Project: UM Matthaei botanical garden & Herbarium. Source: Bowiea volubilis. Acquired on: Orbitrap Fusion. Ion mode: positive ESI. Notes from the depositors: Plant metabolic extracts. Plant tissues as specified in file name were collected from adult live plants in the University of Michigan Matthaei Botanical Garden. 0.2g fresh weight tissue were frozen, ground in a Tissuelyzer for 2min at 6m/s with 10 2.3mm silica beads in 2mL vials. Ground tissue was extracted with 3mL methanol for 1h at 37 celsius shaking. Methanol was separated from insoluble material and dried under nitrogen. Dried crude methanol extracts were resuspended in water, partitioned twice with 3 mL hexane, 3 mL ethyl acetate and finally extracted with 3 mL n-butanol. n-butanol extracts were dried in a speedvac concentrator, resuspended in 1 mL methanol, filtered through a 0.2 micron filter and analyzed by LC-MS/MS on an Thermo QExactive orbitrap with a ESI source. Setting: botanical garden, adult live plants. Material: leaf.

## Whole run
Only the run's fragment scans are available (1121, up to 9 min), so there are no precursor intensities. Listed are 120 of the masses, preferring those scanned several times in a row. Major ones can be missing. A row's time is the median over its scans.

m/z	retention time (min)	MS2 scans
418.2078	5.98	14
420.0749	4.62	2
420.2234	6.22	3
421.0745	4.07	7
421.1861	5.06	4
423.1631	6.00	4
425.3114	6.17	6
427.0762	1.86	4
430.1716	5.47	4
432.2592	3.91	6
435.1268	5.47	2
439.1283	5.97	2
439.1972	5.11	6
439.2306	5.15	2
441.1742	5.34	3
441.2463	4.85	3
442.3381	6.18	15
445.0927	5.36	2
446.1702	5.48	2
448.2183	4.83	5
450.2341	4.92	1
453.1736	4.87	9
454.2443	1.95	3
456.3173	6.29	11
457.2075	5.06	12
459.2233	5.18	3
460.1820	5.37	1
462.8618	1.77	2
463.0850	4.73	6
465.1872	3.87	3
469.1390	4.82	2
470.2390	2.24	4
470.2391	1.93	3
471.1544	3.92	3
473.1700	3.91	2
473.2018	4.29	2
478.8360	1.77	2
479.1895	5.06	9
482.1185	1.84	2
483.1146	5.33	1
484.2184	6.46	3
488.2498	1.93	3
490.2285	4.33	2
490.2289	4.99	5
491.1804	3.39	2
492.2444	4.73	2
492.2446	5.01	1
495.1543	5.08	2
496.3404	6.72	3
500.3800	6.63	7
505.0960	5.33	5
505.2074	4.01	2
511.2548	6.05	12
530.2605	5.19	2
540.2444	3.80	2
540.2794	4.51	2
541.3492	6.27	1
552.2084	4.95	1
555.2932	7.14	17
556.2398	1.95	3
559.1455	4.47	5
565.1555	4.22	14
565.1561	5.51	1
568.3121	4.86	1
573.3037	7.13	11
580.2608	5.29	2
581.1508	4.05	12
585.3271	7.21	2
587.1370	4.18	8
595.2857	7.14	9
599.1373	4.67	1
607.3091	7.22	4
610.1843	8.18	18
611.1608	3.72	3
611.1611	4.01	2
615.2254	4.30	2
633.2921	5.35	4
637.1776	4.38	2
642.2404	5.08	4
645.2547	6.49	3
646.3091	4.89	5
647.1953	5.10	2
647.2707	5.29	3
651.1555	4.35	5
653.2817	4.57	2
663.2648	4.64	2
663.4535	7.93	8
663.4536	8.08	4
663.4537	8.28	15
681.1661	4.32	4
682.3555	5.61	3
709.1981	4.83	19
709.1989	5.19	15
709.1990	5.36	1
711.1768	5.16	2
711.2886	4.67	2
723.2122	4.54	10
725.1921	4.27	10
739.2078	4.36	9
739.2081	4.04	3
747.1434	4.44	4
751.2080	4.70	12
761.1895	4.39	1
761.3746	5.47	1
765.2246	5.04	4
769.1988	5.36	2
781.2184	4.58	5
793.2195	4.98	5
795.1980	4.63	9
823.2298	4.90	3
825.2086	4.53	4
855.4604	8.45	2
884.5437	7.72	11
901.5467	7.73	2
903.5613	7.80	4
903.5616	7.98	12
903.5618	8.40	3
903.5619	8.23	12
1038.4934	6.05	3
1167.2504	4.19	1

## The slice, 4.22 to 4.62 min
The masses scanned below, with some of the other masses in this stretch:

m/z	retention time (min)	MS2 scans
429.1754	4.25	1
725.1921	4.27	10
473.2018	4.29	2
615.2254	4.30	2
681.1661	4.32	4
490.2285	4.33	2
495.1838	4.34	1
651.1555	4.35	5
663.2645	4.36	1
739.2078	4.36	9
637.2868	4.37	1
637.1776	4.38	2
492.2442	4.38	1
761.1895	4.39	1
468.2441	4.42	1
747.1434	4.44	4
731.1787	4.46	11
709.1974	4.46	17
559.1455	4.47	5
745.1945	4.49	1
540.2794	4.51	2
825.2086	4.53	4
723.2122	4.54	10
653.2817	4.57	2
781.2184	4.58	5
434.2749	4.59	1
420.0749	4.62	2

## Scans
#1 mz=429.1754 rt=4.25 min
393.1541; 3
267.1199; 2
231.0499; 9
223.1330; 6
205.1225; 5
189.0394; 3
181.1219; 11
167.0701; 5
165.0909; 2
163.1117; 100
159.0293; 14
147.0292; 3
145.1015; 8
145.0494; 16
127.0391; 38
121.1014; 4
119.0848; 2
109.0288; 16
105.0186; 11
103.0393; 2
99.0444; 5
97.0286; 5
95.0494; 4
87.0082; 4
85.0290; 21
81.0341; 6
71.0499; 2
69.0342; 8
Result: Ion C20H29O10+, likely [M+H]+ of C20H28O10; structure open.
Assigned peaks:
- m/z 69.0342 C4H5O+
- m/z 81.0341 C5H5O+
- m/z 85.0290 C4H5O2+
- m/z 87.0082 C3H3O3+
- m/z 97.0286 C5H5O2+
- m/z 99.0444 C5H7O2+
- m/z 105.0186 C3H5O4+
- m/z 109.0288 C6H5O2+
- m/z 121.1014 C9H13+
- m/z 127.0391 C6H7O3+
- m/z 145.0494 C6H9O4+
- m/z 145.1015 C11H13+
- m/z 159.0293 C6H7O5+
- m/z 163.1117 C11H15O+
- m/z 167.0701 C9H11O3+
- m/z 181.1219 C11H17O2+
- m/z 205.1225 C13H17O2+
- m/z 223.1330 C13H19O3+
- m/z 231.0499 C9H11O7+

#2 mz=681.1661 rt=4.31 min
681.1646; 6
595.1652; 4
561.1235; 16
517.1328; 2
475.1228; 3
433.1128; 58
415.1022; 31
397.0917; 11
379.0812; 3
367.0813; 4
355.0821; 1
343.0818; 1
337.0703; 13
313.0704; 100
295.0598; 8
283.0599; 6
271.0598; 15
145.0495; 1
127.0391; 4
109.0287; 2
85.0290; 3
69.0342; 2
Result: Ion C30H33O18+, likely [M+H]+ of C30H32O18; structure open. Likely class: Flavonoids.
Assigned peaks:
- m/z 127.0391 C6H7O3+
- m/z 271.0598 C15H11O5+
- m/z 283.0599 C16H11O5+
- m/z 295.0598 C17H11O5+
- m/z 313.0704 C17H13O6+
- m/z 337.0703 C19H13O6+
- m/z 367.0813 C20H15O7+
- m/z 397.0917 C21H17O8+
- m/z 415.1022 C21H19O9+
- m/z 433.1128 C21H21O10+
- m/z 561.1235 C26H25O14+
- m/z 681.1646 precursor
Candidates for C30H32O18 [M+H]+, with the chance of each:
- O=C(O)CC(=O)OCC1OC(OC2C(c3c(O)cc(O)c4c(=O)cc(-c5ccc(O)cc5)oc34)OC(CO)C(O)C2O)C(O)C(O)C1O (in silico) 0.09
- O=C(O)CC(=O)OCC1OC(c2c(O)cc(O)c3c(=O)cc(-c4ccc(O)cc4)oc23)C(OC2OC(CO)C(O)C(O)C2O)C(O)C1O 0.06
- other 0.85

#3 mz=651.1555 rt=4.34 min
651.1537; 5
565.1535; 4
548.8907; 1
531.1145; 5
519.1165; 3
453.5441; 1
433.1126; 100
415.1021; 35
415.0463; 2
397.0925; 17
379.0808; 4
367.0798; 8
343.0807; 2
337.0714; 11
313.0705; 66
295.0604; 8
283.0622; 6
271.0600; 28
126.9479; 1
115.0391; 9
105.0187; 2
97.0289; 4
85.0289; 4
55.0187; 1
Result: Ion C29H31O17+, likely [M+H]+ of C29H30O17; structure open. Likely class: Flavonoids.
Assigned peaks:
- m/z 97.0289 C5H5O2+
- m/z 115.0391 C5H7O3+
- m/z 271.0600 C15H11O5+
- m/z 295.0604 C17H11O5+
- m/z 313.0705 C17H13O6+
- m/z 337.0714 C19H13O6+
- m/z 367.0798 C20H15O7+
- m/z 379.0808 C21H15O7+
- m/z 397.0925 C21H17O8+
- m/z 415.1021 C21H19O9+
- m/z 433.1126 C21H21O10+
- m/z 531.1145 C25H23O13+
- m/z 651.1537 precursor

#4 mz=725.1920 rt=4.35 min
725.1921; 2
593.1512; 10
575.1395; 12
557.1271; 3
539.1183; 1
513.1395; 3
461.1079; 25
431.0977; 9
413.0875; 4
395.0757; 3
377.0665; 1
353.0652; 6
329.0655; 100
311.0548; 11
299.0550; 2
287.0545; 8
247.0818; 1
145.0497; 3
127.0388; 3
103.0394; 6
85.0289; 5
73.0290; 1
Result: Ion C32H37O19+, likely [M+H]+ of C32H36O19; structure open. Likely class: Flavonoids.
Assigned peaks:
- m/z 85.0289 C4H5O2+
- m/z 103.0394 C4H7O3+
- m/z 287.0545 C15H11O6+
- m/z 311.0548 C17H11O6+
- m/z 329.0655 C17H13O7+
- m/z 353.0652 C19H13O7+
- m/z 413.0875 C21H17O9+
- m/z 431.0977 C21H19O10+
- m/z 461.1079 C22H21O11+
- m/z 575.1395 C27H27O14+
- m/z 593.1512 C27H29O15+
- m/z 725.1921 precursor
Candidates for C32H36O19 [M+H]+, with the chance of each:
- CC(O)(CC(=O)O)CC(=O)OCC1OC(c2c(O)cc(O)c3c(=O)cc(-c4ccc(O)c(O)c4)oc23)C(OC2OCC(O)C(O)C2O)C(O)C1O (in silico) 0.10
- other 0.90

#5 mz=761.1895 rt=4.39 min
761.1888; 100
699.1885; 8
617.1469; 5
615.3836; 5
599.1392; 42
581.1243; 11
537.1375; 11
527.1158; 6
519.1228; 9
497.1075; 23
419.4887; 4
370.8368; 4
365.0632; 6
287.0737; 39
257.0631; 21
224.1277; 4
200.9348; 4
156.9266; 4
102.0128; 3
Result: Ion C33H38NaO19+, likely [M+Na]+ of C33H38O19; structure open. Likely class: Flavonoids.
Assigned peaks:
- m/z 257.0631 C9H14NaO7+
- m/z 287.0737 C10H16NaO8+
- m/z 365.0632 C18H14NaO7+
- m/z 527.1158 C24H24NaO12+
- m/z 581.1243 C27H26NaO13+
- m/z 617.1469 C27H30NaO15+
- m/z 699.1885 C32H36NaO16+ (loss of CH2O3)
- m/z 761.1888 precursor
Candidates for C33H38O19 [M+Na]+, with the chance of each:
- CC(O)(CC(=O)O)CC(=O)OCC1OC(c2c(O)c(C3OC(CO)C(O)C(O)C3O)c(O)c3c(=O)cc(-c4ccc(O)cc4)oc23)C(O)C(O)C1O 0.07
- CC(O)(CC(=O)O)CC(=O)OCC1OC(c2c(O)c(C3OC(CO)C(O)C(O)C3O)c3oc(-c4ccc(O)cc4)cc(=O)c3c2O)C(O)C(O)C1O 0.05
- other 0.88

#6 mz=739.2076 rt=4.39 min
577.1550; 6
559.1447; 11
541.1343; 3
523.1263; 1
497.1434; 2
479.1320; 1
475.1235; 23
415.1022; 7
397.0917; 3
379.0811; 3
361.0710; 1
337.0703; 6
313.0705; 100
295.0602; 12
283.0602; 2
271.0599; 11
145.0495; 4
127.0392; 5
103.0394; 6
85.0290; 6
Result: Elutes with scan 5, and together they fit one molecule, C33H38O19, as [M+Na]+ there and [M+H]+ here. That would make the ion C33H39O19+.
Assigned peaks:
- m/z 85.0290 C4H5O2+
- m/z 103.0394 C4H7O3+
- m/z 127.0392 C6H7O3+
- m/z 145.0495 C6H9O4+
- m/z 271.0599 C15H11O5+
- m/z 295.0602 C17H11O5+
- m/z 313.0705 C17H13O6+
- m/z 337.0703 C19H13O6+
- m/z 415.1022 C21H19O9+
- m/z 475.1235 C23H23O11+
- m/z 559.1447 C27H27O13+
- m/z 577.1550 C27H29O14+

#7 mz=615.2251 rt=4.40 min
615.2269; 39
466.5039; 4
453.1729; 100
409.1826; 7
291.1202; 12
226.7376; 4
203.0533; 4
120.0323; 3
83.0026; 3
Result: Ion C26H40NaO15+, likely [M+Na]+ of C26H40O15; structure open.
Assigned peaks:
- m/z 203.0533 C6H12NaO6+
- m/z 291.1202 C14H20NaO5+
- m/z 409.1826 C19H30NaO8+
- m/z 453.1729 C20H30NaO10+
- m/z 615.2269 precursor

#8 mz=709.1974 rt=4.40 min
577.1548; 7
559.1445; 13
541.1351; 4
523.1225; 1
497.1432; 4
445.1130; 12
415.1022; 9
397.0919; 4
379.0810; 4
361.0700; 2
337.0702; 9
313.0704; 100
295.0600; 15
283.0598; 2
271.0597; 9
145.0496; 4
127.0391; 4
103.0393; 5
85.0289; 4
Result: Ion C32H37O18+, likely [M+H]+ of C32H36O18; structure open. Likely class: Flavonoids.
Assigned peaks:
- m/z 85.0289 C4H5O2+
- m/z 103.0393 C4H7O3+
- m/z 127.0391 C6H7O3+
- m/z 271.0597 C15H11O5+
- m/z 295.0600 C17H11O5+
- m/z 313.0704 C17H13O6+
- m/z 337.0702 C19H13O6+
- m/z 379.0810 C21H15O7+
- m/z 397.0919 C21H17O8+
- m/z 415.1022 C21H19O9+
- m/z 445.1130 C22H21O10+
- m/z 541.1351 C27H25O12+
- m/z 559.1445 C27H27O13+
- m/z 577.1548 C27H29O14+

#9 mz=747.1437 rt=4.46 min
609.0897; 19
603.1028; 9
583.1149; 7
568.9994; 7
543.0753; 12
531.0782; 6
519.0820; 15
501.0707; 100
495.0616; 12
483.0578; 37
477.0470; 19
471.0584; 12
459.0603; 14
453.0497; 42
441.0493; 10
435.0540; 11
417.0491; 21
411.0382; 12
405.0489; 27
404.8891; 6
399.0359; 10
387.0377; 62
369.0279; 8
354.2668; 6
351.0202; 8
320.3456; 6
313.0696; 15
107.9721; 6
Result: Candidate ion formulas, none certain: C22H39N2O22S2+ 0.11.

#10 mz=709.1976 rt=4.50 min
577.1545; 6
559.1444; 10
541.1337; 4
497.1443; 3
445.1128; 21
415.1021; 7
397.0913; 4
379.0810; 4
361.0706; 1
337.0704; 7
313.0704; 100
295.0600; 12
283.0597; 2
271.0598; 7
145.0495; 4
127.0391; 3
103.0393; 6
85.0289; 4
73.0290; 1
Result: Ion C32H37O18+, likely [M+H]+ of C32H36O18; structure open. Likely class: Flavonoids.
Assigned peaks:
- m/z 85.0289 C4H5O2+
- m/z 103.0393 C4H7O3+
- m/z 145.0495 C6H9O4+
- m/z 271.0598 C15H11O5+
- m/z 295.0600 C17H11O5+
- m/z 313.0704 C17H13O6+
- m/z 337.0704 C19H13O6+
- m/z 415.1021 C21H19O9+
- m/z 445.1128 C22H21O10+
- m/z 559.1444 C27H27O13+
- m/z 577.1545 C27H29O14+

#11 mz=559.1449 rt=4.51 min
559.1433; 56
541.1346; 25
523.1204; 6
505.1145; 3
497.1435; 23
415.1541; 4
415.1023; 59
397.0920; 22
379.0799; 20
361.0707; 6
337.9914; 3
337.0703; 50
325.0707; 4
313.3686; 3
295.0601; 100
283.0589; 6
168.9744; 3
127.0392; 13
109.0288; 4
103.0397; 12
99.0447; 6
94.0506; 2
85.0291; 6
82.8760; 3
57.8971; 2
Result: The ion is C27H27O13+. Likely class: Flavonoids.
Assigned peaks:
- m/z 85.0291 C4H5O2+
- m/z 99.0447 C5H7O2+
- m/z 103.0397 C4H7O3+
- m/z 127.0392 C6H7O3+
- m/z 283.0589 C16H11O5+
- m/z 295.0601 C17H11O5+
- m/z 337.0703 C19H13O6+
- m/z 361.0707 C21H13O6+
- m/z 379.0799 C21H15O7+
- m/z 397.0920 C21H17O8+
- m/z 415.1023 C21H19O9+
- m/z 497.1435 C26H25O10+ (loss of CH2O3)
- m/z 541.1346 C27H25O12+ (loss of H2O)
- m/z 559.1433 precursor

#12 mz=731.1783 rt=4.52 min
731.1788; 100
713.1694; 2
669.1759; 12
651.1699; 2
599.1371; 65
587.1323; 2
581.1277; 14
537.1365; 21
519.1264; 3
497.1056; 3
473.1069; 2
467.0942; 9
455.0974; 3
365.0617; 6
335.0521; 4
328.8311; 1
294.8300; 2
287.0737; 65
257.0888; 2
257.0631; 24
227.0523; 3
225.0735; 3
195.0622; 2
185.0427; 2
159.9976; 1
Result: Appears at about the same time as scan 8, and the two masses fit one molecule, C32H36O18, as [M+H]+ there and [M+Na]+ here. So this ion is probably C32H36NaO18+.
Assigned peaks:
- m/z 225.0735 C9H14NaO5+
- m/z 227.0523 C8H12NaO6+
- m/z 257.0631 C9H14NaO7+
- m/z 287.0737 C10H16NaO8+
- m/z 335.0521 C17H12NaO6+
- m/z 467.0942 C22H20NaO10+
- m/z 497.1056 C23H22NaO11+
- m/z 519.1264 C26H24NaO10+
- m/z 537.1365 C26H26NaO11+
- m/z 599.1371 C27H28NaO14+
- m/z 731.1788 precursor

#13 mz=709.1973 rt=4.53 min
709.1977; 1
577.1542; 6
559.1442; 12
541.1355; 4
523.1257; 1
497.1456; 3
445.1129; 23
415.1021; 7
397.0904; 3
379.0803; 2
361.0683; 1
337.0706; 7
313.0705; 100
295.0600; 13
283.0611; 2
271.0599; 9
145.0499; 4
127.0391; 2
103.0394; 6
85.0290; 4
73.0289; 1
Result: Ion C32H37O18+, likely [M+H]+ of C32H36O18; structure open. Likely class: Flavonoids.
Assigned peaks:
- m/z 85.0290 C4H5O2+
- m/z 103.0394 C4H7O3+
- m/z 271.0599 C15H11O5+
- m/z 295.0600 C17H11O5+
- m/z 313.0705 C17H13O6+
- m/z 337.0706 C19H13O6+
- m/z 415.1021 C21H19O9+
- m/z 445.1129 C22H21O10+
- m/z 541.1355 C27H25O12+
- m/z 559.1442 C27H27O13+
- m/z 577.1542 C27H29O14+
- m/z 709.1977 precursor

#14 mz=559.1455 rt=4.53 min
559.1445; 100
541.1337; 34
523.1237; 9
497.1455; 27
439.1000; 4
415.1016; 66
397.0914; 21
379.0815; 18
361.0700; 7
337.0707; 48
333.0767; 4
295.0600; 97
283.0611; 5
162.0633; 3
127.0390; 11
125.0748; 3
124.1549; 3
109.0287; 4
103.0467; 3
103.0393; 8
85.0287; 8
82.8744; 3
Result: The ion is C27H27O13+. Likely class: Flavonoids.
Assigned peaks:
- m/z 85.0287 C4H5O2+
- m/z 103.0393 C4H7O3+
- m/z 109.0287 C6H5O2+
- m/z 127.0390 C6H7O3+
- m/z 283.0611 C16H11O5+
- m/z 295.0600 C17H11O5+
- m/z 337.0707 C19H13O6+
- m/z 361.0700 C21H13O6+
- m/z 379.0815 C21H15O7+
- m/z 397.0914 C21H17O8+
- m/z 415.1016 C21H19O9+
- m/z 497.1455 C26H25O10+ (loss of CH2O3)
- m/z 523.1237 C27H23O11+ (loss of 2 H2O)
- m/z 541.1337 C27H25O12+ (loss of H2O)
- m/z 559.1445 precursor
Candidates for C27H28O14 [M+H-H2O]+, with the chance of each:
- Vitexin 6''-(3-hydroxy-3-methylglutarate), CC(O)(CC(=O)O)CC(=O)OCC1OC(c2c(O)cc(O)c3c(=O)cc(-c4ccc(O)cc4)oc23)C(O)C(O)C1O 0.21
- other 0.79

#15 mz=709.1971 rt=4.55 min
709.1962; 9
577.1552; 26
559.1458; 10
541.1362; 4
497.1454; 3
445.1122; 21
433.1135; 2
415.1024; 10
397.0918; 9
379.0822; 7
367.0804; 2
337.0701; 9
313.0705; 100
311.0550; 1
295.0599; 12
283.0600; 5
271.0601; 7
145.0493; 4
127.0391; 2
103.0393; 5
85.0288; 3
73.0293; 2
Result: Ion C32H37O18+, likely [M+H]+ of C32H36O18; structure open. Likely class: Flavonoids.
Assigned peaks:
- m/z 103.0393 C4H7O3+
- m/z 271.0601 C15H11O5+
- m/z 283.0600 C16H11O5+
- m/z 295.0599 C17H11O5+
- m/z 313.0705 C17H13O6+
- m/z 337.0701 C19H13O6+
- m/z 379.0822 C21H15O7+
- m/z 397.0918 C21H17O8+
- m/z 415.1024 C21H19O9+
- m/z 445.1122 C22H21O10+
- m/z 559.1458 C27H27O13+
- m/z 577.1552 C27H29O14+
- m/z 709.1962 precursor

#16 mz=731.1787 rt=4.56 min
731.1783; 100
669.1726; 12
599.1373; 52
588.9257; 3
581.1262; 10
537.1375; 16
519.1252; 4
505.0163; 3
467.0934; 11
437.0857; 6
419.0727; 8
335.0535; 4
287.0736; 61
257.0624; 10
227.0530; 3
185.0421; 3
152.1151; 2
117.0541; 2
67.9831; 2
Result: Elutes with scan 8, and the two masses fit one molecule, C32H36O18, as [M+H]+ there and [M+Na]+ here. The ion is then C32H36NaO18+.
Assigned peaks:
- m/z 185.0421 C6H10NaO5+
- m/z 227.0530 C8H12NaO6+
- m/z 257.0624 C9H14NaO7+
- m/z 287.0736 C10H16NaO8+
- m/z 335.0535 C17H12NaO6+
- m/z 419.0727 C21H16NaO8+
- m/z 467.0934 C22H20NaO10+
- m/z 519.1252 C26H24NaO10+
- m/z 581.1262 C27H26NaO13+
- m/z 599.1373 C27H28NaO14+
- m/z 731.1783 precursor

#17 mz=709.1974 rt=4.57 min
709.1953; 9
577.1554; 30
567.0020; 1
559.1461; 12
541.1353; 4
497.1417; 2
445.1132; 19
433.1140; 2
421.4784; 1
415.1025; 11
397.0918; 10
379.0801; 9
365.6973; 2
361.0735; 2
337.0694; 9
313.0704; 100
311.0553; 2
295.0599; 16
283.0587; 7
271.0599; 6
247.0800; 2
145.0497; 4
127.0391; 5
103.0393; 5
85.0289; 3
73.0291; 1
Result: Ion C32H37O18+, likely [M+H]+ of C32H36O18; structure open. Likely class: Flavonoids.
Assigned peaks:
- m/z 103.0393 C4H7O3+
- m/z 127.0391 C6H7O3+
- m/z 271.0599 C15H11O5+
- m/z 295.0599 C17H11O5+
- m/z 313.0704 C17H13O6+
- m/z 337.0694 C19H13O6+
- m/z 379.0801 C21H15O7+
- m/z 397.0918 C21H17O8+
- m/z 415.1025 C21H19O9+
- m/z 445.1132 C22H21O10+
- m/z 559.1461 C27H27O13+
- m/z 577.1554 C27H29O14+
- m/z 709.1953 precursor

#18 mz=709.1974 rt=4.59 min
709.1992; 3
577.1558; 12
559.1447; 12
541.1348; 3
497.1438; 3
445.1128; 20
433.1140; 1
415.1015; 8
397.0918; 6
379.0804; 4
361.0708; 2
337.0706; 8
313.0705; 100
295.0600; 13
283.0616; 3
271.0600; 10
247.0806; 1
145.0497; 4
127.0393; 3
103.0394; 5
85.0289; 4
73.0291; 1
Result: Ion C32H37O18+, likely [M+H]+ of C32H36O18; structure open. Likely class: Flavonoids.
Assigned peaks:
- m/z 85.0289 C4H5O2+
- m/z 103.0394 C4H7O3+
- m/z 271.0600 C15H11O5+
- m/z 295.0600 C17H11O5+
- m/z 313.0705 C17H13O6+
- m/z 337.0706 C19H13O6+
- m/z 379.0804 C21H15O7+
- m/z 397.0918 C21H17O8+
- m/z 415.1015 C21H19O9+
- m/z 445.1128 C22H21O10+
- m/z 559.1447 C27H27O13+
- m/z 577.1558 C27H29O14+
- m/z 709.1992 precursor

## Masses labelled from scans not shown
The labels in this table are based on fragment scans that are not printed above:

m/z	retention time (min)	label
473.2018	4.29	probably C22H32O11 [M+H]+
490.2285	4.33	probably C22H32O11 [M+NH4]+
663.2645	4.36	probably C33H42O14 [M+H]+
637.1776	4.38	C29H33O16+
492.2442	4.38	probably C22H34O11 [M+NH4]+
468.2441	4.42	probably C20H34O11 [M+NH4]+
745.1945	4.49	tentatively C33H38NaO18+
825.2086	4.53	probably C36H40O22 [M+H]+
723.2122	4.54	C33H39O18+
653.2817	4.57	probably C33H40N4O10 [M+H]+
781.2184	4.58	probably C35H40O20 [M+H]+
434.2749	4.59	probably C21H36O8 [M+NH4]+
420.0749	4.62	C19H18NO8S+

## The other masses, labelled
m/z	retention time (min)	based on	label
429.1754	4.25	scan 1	probably C20H28O10 [M+H]+
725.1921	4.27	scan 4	probably C32H36O19 [M+H]+
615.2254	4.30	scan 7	probably C26H40O15 [M+Na]+
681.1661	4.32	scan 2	probably C30H32O18 [M+H]+
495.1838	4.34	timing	probably [M+Na]+ of the molecule that gives 473.2018 (C22H32O11)
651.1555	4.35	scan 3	probably C29H30O17 [M+H]+
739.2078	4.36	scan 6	probably C33H38O19 [M+H]+
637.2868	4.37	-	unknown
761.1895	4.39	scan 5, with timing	probably [M+Na]+ of the molecule that gives 739.2078 (C33H38O19)
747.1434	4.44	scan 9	unknown
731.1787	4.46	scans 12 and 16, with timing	probably [M+Na]+ of the molecule that gives 709.1974 (C32H36O18)
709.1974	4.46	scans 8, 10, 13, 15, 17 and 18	probably C32H36O18 [M+H]+
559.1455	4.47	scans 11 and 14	C27H27O13+
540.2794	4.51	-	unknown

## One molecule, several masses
- At 4.29 min, 2 masses probably come from one molecule, C22H32O11: 473.2018 [M+H]+ and 495.1838 [M+Na]+.
- At 4.36 min, 2 masses probably come from one molecule, C33H38O19: 739.2078 [M+H]+ and 761.1895 [M+Na]+.
- At 4.46 min, 2 masses probably come from one molecule, C32H36O18: 709.1974 [M+H]+ and 731.1787 [M+Na]+.